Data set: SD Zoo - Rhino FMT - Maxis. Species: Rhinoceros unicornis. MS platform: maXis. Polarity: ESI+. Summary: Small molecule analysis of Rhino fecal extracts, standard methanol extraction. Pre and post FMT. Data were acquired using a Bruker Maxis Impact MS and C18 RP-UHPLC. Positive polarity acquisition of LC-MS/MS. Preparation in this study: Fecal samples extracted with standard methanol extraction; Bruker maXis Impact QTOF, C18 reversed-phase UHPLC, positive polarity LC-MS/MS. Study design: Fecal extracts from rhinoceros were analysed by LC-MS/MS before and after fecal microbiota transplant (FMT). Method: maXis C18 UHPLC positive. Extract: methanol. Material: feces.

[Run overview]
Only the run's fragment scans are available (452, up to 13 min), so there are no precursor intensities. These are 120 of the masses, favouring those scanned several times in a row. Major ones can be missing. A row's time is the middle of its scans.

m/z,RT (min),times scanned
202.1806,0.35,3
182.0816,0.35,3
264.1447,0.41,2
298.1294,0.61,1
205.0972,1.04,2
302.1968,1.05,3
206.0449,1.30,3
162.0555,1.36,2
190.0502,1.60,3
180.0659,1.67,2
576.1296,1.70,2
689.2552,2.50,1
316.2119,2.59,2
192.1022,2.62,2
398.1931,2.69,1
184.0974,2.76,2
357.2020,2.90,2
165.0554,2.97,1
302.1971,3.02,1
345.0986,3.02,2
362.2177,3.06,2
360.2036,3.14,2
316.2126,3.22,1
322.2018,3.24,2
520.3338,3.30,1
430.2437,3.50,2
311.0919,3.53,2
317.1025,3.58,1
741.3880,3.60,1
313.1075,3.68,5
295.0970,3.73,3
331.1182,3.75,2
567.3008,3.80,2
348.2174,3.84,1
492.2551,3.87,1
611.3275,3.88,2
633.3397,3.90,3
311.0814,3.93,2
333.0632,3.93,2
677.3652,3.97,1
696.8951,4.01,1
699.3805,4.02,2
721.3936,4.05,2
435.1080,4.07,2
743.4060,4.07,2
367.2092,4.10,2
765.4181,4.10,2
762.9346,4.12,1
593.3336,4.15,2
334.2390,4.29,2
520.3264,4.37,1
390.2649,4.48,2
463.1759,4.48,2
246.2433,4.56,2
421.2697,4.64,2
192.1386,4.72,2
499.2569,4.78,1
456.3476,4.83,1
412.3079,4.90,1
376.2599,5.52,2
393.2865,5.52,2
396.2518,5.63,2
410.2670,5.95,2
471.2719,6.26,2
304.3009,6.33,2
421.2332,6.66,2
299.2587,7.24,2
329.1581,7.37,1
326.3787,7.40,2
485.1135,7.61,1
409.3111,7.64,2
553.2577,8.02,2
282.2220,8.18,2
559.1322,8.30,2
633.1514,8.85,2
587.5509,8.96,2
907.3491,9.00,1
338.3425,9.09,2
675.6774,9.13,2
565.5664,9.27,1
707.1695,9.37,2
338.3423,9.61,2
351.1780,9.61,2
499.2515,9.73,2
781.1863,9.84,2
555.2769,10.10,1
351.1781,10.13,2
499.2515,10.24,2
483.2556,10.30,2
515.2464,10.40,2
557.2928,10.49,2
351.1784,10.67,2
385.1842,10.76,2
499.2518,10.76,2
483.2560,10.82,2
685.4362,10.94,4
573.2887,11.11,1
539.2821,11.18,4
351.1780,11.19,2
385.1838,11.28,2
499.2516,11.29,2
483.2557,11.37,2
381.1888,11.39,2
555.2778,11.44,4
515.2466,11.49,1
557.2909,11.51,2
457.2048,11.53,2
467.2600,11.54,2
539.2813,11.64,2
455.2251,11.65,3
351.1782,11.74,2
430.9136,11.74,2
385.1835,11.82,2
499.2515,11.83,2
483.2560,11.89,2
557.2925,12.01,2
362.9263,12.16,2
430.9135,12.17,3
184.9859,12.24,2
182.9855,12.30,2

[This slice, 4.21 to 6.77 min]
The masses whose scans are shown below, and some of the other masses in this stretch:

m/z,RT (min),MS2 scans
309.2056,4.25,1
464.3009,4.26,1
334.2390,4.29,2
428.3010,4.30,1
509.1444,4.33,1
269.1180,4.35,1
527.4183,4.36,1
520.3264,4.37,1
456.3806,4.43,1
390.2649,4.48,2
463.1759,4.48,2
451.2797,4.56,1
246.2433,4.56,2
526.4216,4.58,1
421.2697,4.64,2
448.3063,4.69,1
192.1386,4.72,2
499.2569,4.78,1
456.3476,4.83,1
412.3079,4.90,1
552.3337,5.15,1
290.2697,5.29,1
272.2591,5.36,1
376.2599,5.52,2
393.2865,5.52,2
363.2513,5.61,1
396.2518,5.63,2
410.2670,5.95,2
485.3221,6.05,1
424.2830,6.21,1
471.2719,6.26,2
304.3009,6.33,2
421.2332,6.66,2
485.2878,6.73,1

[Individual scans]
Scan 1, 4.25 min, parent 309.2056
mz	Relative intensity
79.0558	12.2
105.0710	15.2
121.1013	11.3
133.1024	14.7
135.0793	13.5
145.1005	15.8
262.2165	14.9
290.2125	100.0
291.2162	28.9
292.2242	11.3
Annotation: Tentative composition C18H29O4+. This scan alone may not settle the call.

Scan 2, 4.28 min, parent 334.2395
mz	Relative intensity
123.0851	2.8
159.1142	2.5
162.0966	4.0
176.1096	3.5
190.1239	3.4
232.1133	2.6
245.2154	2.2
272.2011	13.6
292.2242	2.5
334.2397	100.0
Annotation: Ion formula C20H32NO3+; adduct and structure open. This scan alone may not settle the call.

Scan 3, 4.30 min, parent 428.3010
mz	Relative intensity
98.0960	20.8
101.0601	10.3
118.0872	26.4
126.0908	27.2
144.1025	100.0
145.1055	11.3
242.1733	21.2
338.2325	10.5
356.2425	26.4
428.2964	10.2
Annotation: Tentative composition C23H42NO6+. (p = 0.70).
Peak assignments: 356.2425 = C19H34NO5+ loss of C4H8O; 338.2325 = C19H32NO4+ loss of C4H10O2; 144.1025 = C7H14NO2+; 126.0908 = C7H12NO+; 118.0872 = C5H12NO2+; 101.0601 = C5H9O2+; 98.0960 = C6H12N+

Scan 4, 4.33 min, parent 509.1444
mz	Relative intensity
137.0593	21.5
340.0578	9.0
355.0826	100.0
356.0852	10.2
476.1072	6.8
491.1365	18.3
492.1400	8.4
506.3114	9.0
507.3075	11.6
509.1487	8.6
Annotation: Ion C27H25O10+, likely [M+H]+ of C27H24O10; structure open. (p = 0.81).
Possible structures for C27H24O10 [M+H]+ (probability): COc1cc(C2c3c(cc(OC)c(O)c3OC)-c3oc4cc(O)cc(O)c4c(=O)c3C2CO)ccc1O (0.14); none of these (0.86)
Peak assignments: 509.1487 = precursor; 491.1365 = C27H23O9+ loss of H2O; 355.0826 = C19H15O7+

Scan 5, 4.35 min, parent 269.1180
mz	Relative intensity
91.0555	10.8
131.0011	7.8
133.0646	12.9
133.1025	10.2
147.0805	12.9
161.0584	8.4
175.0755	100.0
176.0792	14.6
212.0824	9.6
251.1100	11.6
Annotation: Tentative composition C17H17O3+. This scan alone may not settle the call. (p = 0.69).
Peak assignments: 175.0755 = C11H11O2+ loss of C6H6O; 147.0805 = C10H11O+; 133.1025 = C10H13+; 133.0646 = C9H9O+; 91.0555 = C7H7+

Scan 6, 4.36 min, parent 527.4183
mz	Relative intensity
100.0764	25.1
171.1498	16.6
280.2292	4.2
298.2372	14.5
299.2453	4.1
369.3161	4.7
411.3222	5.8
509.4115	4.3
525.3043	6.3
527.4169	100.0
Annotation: Ion C28H55N4O5+, likely [M+H]+ of C28H54N4O5; structure open. (p = 0.89).
Peak assignments: 527.4169 = precursor; 509.4115 = C28H53N4O4+ loss of H2O; 411.3222 = C23H43N2O4+; 369.3161 = C26H41O+; 299.2453 = C15H31N4O2+; 280.2292 = C17H30NO2+; 171.1498 = C9H19N2O+; 100.0764 = C5H10NO+

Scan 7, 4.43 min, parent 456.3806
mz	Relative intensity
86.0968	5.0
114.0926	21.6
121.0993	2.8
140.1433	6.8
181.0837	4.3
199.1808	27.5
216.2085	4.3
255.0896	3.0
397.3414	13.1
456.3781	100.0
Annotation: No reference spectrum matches. No formula scored well. By mass alone: 140.1433 C9H18N+, 114.0926 C6H12NO+, 86.0968 C5H12N+.

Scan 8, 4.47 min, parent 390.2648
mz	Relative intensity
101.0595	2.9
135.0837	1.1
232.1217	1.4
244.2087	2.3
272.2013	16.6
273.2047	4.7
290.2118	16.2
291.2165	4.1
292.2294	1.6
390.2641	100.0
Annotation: Ion C23H36NO4+, likely [M+H]+ of C23H35NO4; structure open. (p = 0.79).
Peak assignments: 390.2641 = precursor; 292.2294 = C18H30NO2+ loss of C5H6O2; 290.2118 = C18H28NO2+; 272.2013 = C18H26NO+; 101.0595 = C5H9O2+

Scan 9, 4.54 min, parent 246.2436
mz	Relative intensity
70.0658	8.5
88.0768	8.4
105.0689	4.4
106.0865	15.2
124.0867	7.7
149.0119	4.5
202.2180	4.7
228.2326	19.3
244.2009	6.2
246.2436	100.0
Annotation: Ion formula C14H32NO2+; adduct and structure open. This scan alone may not settle the call. (p = 0.98).
Peak assignments: 246.2436 = precursor; 228.2326 = C14H30NO+ loss of H2O; 202.2180 = C12H28NO+ loss of C2H4O

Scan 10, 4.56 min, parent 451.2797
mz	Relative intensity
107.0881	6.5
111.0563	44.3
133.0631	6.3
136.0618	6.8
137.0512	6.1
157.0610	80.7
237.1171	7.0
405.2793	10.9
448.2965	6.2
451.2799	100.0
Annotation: Tentative composition C24H39N2O6+. This scan alone may not settle the call. (p = 0.70).
Peak assignments: 451.2799 = precursor; 157.0610 = C6H9N2O3+; 136.0618 = C4H10NO4+; 111.0563 = C5H7N2O+

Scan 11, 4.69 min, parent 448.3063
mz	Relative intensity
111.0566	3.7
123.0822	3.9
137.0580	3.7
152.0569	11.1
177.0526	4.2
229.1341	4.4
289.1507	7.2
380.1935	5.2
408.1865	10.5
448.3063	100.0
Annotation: Tentative composition C26H42NO5+.

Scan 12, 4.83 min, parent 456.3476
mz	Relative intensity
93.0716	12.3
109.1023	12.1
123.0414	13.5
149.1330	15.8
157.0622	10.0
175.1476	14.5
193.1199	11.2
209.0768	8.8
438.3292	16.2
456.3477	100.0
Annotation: Tentative composition C29H46NO3+.

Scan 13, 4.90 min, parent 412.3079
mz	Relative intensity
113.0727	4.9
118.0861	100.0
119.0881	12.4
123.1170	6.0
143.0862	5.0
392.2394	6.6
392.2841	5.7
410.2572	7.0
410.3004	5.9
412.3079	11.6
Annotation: Tentative composition C23H42NO5+. This scan alone may not settle the call. (p = 0.81).
Peak assignments: 143.0862 = C11H11+; 123.1170 = C9H15+; 118.0861 = C5H12NO2+

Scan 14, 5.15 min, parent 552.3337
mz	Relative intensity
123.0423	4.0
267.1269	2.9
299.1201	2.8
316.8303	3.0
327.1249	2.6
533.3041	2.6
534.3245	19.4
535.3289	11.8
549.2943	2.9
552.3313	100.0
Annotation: Tentative composition C33H46NO6+. This scan alone may not settle the call. (p = 0.81).
Peak assignments: 552.3313 = precursor; 535.3289 = C33H45NO5+•; 534.3245 = C33H44NO5+ loss of H2O; 327.1249 = C19H19O5+; 267.1269 = C17H17NO2+•

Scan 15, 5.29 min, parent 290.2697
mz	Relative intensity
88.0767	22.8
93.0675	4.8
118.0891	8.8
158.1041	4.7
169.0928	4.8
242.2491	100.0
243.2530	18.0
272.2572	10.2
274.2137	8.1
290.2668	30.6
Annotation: Tentative composition C16H36NO3+. (p = 0.50).
Possible structures for C16H36NO3 [M]+ (probability): dodecyl-hydroxy-bis(2-hydroxyethyl)azanium, CCCCCCCCCCCC[N+](O)(CCO)CCO (0.43); none of these (0.57)
Peak assignments: 290.2668 = precursor; 242.2491 = C15H32NO+ loss of CH4O2; 88.0767 = C4H10NO+

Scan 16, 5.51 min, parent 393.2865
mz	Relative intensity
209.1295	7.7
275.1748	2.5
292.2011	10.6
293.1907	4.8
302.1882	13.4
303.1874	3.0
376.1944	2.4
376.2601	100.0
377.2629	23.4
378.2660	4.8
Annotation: Tentatively CC(C)(C)C(=O)Nc1cc(NC(=O)C(C)(C)C)cc(NC(=O)C(C)(C)C)c1 (C21H33N3O3, [M+NH4]+). (p = 0.67).
Possible structures for C21H33N3O3 [M+NH4]+ (probability): CC(C)(C)C(=O)Nc1cc(NC(=O)C(C)(C)C)cc(NC(=O)C(C)(C)C)c1 (0.67); N-[3,5-bis(2-methylbutanoylamino)phenyl]-2-methylbutanamide, CCC(C)C(=O)Nc1cc(NC(=O)C(C)CC)cc(NC(=O)C(C)CC)c1 (0.05); none of these (0.28)
Peak assignments: 376.2601 = C21H34N3O3+ loss of NH3; 302.1882 = C19H26O3+•; 209.1295 = C11H17N2O2+

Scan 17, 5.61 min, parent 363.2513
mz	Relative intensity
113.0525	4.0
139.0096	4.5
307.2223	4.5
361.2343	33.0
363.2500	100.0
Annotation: Tentative composition C20H36NaO4+.

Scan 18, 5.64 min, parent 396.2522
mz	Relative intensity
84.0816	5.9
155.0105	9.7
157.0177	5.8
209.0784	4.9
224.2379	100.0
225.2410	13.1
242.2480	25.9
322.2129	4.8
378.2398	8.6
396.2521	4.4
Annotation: Ion C18H39NO6P+, likely [M+H]+ of C18H38NO6P; structure open. (p = 0.80).
Peak assignments: 396.2521 = precursor; 378.2398 = C18H37NO5P+ loss of H2O; 242.2480 = C15H32NO+; 224.2379 = C15H30N+; 155.0105 = C3H8O5P+; 84.0816 = C5H10N+

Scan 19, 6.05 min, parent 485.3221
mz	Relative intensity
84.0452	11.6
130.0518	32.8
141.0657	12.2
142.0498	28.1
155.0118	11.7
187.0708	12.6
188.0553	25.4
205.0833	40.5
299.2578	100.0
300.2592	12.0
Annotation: Ion C25H45N2O7+, likely [M+H]+ of C25H44N2O7; structure open. (p = 0.91). Likely class: Carboxylic acids and derivatives. This scan alone may not settle the call.
Peak assignments: 299.2578 = C18H35O3+; 205.0833 = C7H13N2O5+; 188.0553 = C7H10NO5+; 142.0498 = C6H8NO3+; 141.0657 = C6H9N2O2+; 84.0452 = C4H6NO+

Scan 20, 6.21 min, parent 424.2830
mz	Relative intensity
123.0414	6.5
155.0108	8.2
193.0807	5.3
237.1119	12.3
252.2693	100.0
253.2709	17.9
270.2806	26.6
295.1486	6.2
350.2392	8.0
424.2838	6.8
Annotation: Ion C20H43NO6P+, likely [M+H]+ of C20H42NO6P; structure open. (p = 0.86). Likely class: Glycerophospholipids.
Peak assignments: 424.2838 = precursor; 270.2806 = C17H36NO+; 252.2693 = C17H34N+; 155.0108 = C3H8O5P+

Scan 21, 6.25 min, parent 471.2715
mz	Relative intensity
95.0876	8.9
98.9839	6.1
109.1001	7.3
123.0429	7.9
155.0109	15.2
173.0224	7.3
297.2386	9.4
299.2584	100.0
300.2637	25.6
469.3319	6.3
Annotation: Tentatively the lipid LPG 15:0 (C21H43O9P, [M+H]+). This scan alone may not settle the call. (p = 0.69).
Peak assignments: 299.2584 = C18H35O3+; 173.0224 = C3H10O6P+; 155.0109 = C3H8O5P+; 98.9839 = H4O4P+

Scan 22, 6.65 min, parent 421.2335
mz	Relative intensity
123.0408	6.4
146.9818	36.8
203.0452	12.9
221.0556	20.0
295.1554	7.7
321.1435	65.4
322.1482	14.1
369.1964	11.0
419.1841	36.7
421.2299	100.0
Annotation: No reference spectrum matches. No formula scored well.

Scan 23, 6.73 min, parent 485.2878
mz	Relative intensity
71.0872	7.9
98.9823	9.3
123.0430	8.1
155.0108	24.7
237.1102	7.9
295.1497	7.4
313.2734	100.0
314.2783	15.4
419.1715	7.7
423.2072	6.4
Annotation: Tentatively the lipid LPG 16:0 (C22H45O9P, [M+H]+). This scan alone may not settle the call. (p = 0.69).
Peak assignments: 313.2734 = C19H37O3+; 155.0108 = C3H8O5P+

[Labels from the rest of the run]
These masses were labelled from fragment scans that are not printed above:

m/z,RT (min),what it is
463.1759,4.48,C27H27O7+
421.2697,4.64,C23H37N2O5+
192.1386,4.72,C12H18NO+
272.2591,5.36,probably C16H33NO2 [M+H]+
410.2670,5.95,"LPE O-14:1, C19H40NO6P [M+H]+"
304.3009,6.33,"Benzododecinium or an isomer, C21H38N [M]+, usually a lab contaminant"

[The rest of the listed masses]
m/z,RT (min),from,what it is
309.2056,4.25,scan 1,tentatively C18H29O4+
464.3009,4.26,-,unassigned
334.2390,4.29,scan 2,probably C20H32NO3+
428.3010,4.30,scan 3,tentatively C23H42NO6+
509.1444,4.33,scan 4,probably C27H24O10 [M+H]+
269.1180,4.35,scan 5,tentatively C17H17O3+
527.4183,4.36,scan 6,probably C28H54N4O5 [M+H]+
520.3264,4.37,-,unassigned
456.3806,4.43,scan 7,unassigned
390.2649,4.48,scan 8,probably C23H35NO4 [M+H]+
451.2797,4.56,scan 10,tentatively C24H39N2O6+
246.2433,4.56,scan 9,probably C14H32NO2+
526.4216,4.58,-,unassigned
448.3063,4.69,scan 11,tentatively C26H42NO5+
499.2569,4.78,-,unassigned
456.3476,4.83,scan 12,tentatively C29H46NO3+
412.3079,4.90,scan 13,tentatively C23H42NO5+
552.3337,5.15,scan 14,tentatively C33H46NO6+
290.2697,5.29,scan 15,tentatively C16H36NO3+
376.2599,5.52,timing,"probably [M+H]+ of the molecule that gives 393.2865 (C21H33N3O3), usually a lab contaminant"
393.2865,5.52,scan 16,"tentatively CC(C)(C)C(=O)Nc1cc(NC(=O)C(C)(C)C)cc(NC(=O)C(C)(C)C)c1, C21H33N3O3 [M+NH4]+, usually a lab contaminant"
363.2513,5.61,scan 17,tentatively C20H36NaO4+
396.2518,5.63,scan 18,probably C18H38NO6P [M+H]+
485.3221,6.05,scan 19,probably C25H44N2O7 [M+H]+
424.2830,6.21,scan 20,probably C20H42NO6P [M+H]+
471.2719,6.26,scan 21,"tentatively LPG 15:0, C21H43O9P [M+H]+"
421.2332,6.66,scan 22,unassigned
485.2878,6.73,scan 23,"tentatively LPG 16:0, C22H45O9P [M+H]+"

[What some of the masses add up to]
- At 5.52 min, 2 masses probably come from one molecule, tentatively CC(C)(C)C(=O)Nc1cc(NC(=O)C(C)(C)C)cc(NC(=O)C(C)(C)C)c1 (C21H33N3O3), usually a lab contaminant: 393.2865 [M+NH4]+ and 376.2599 [M+H]+.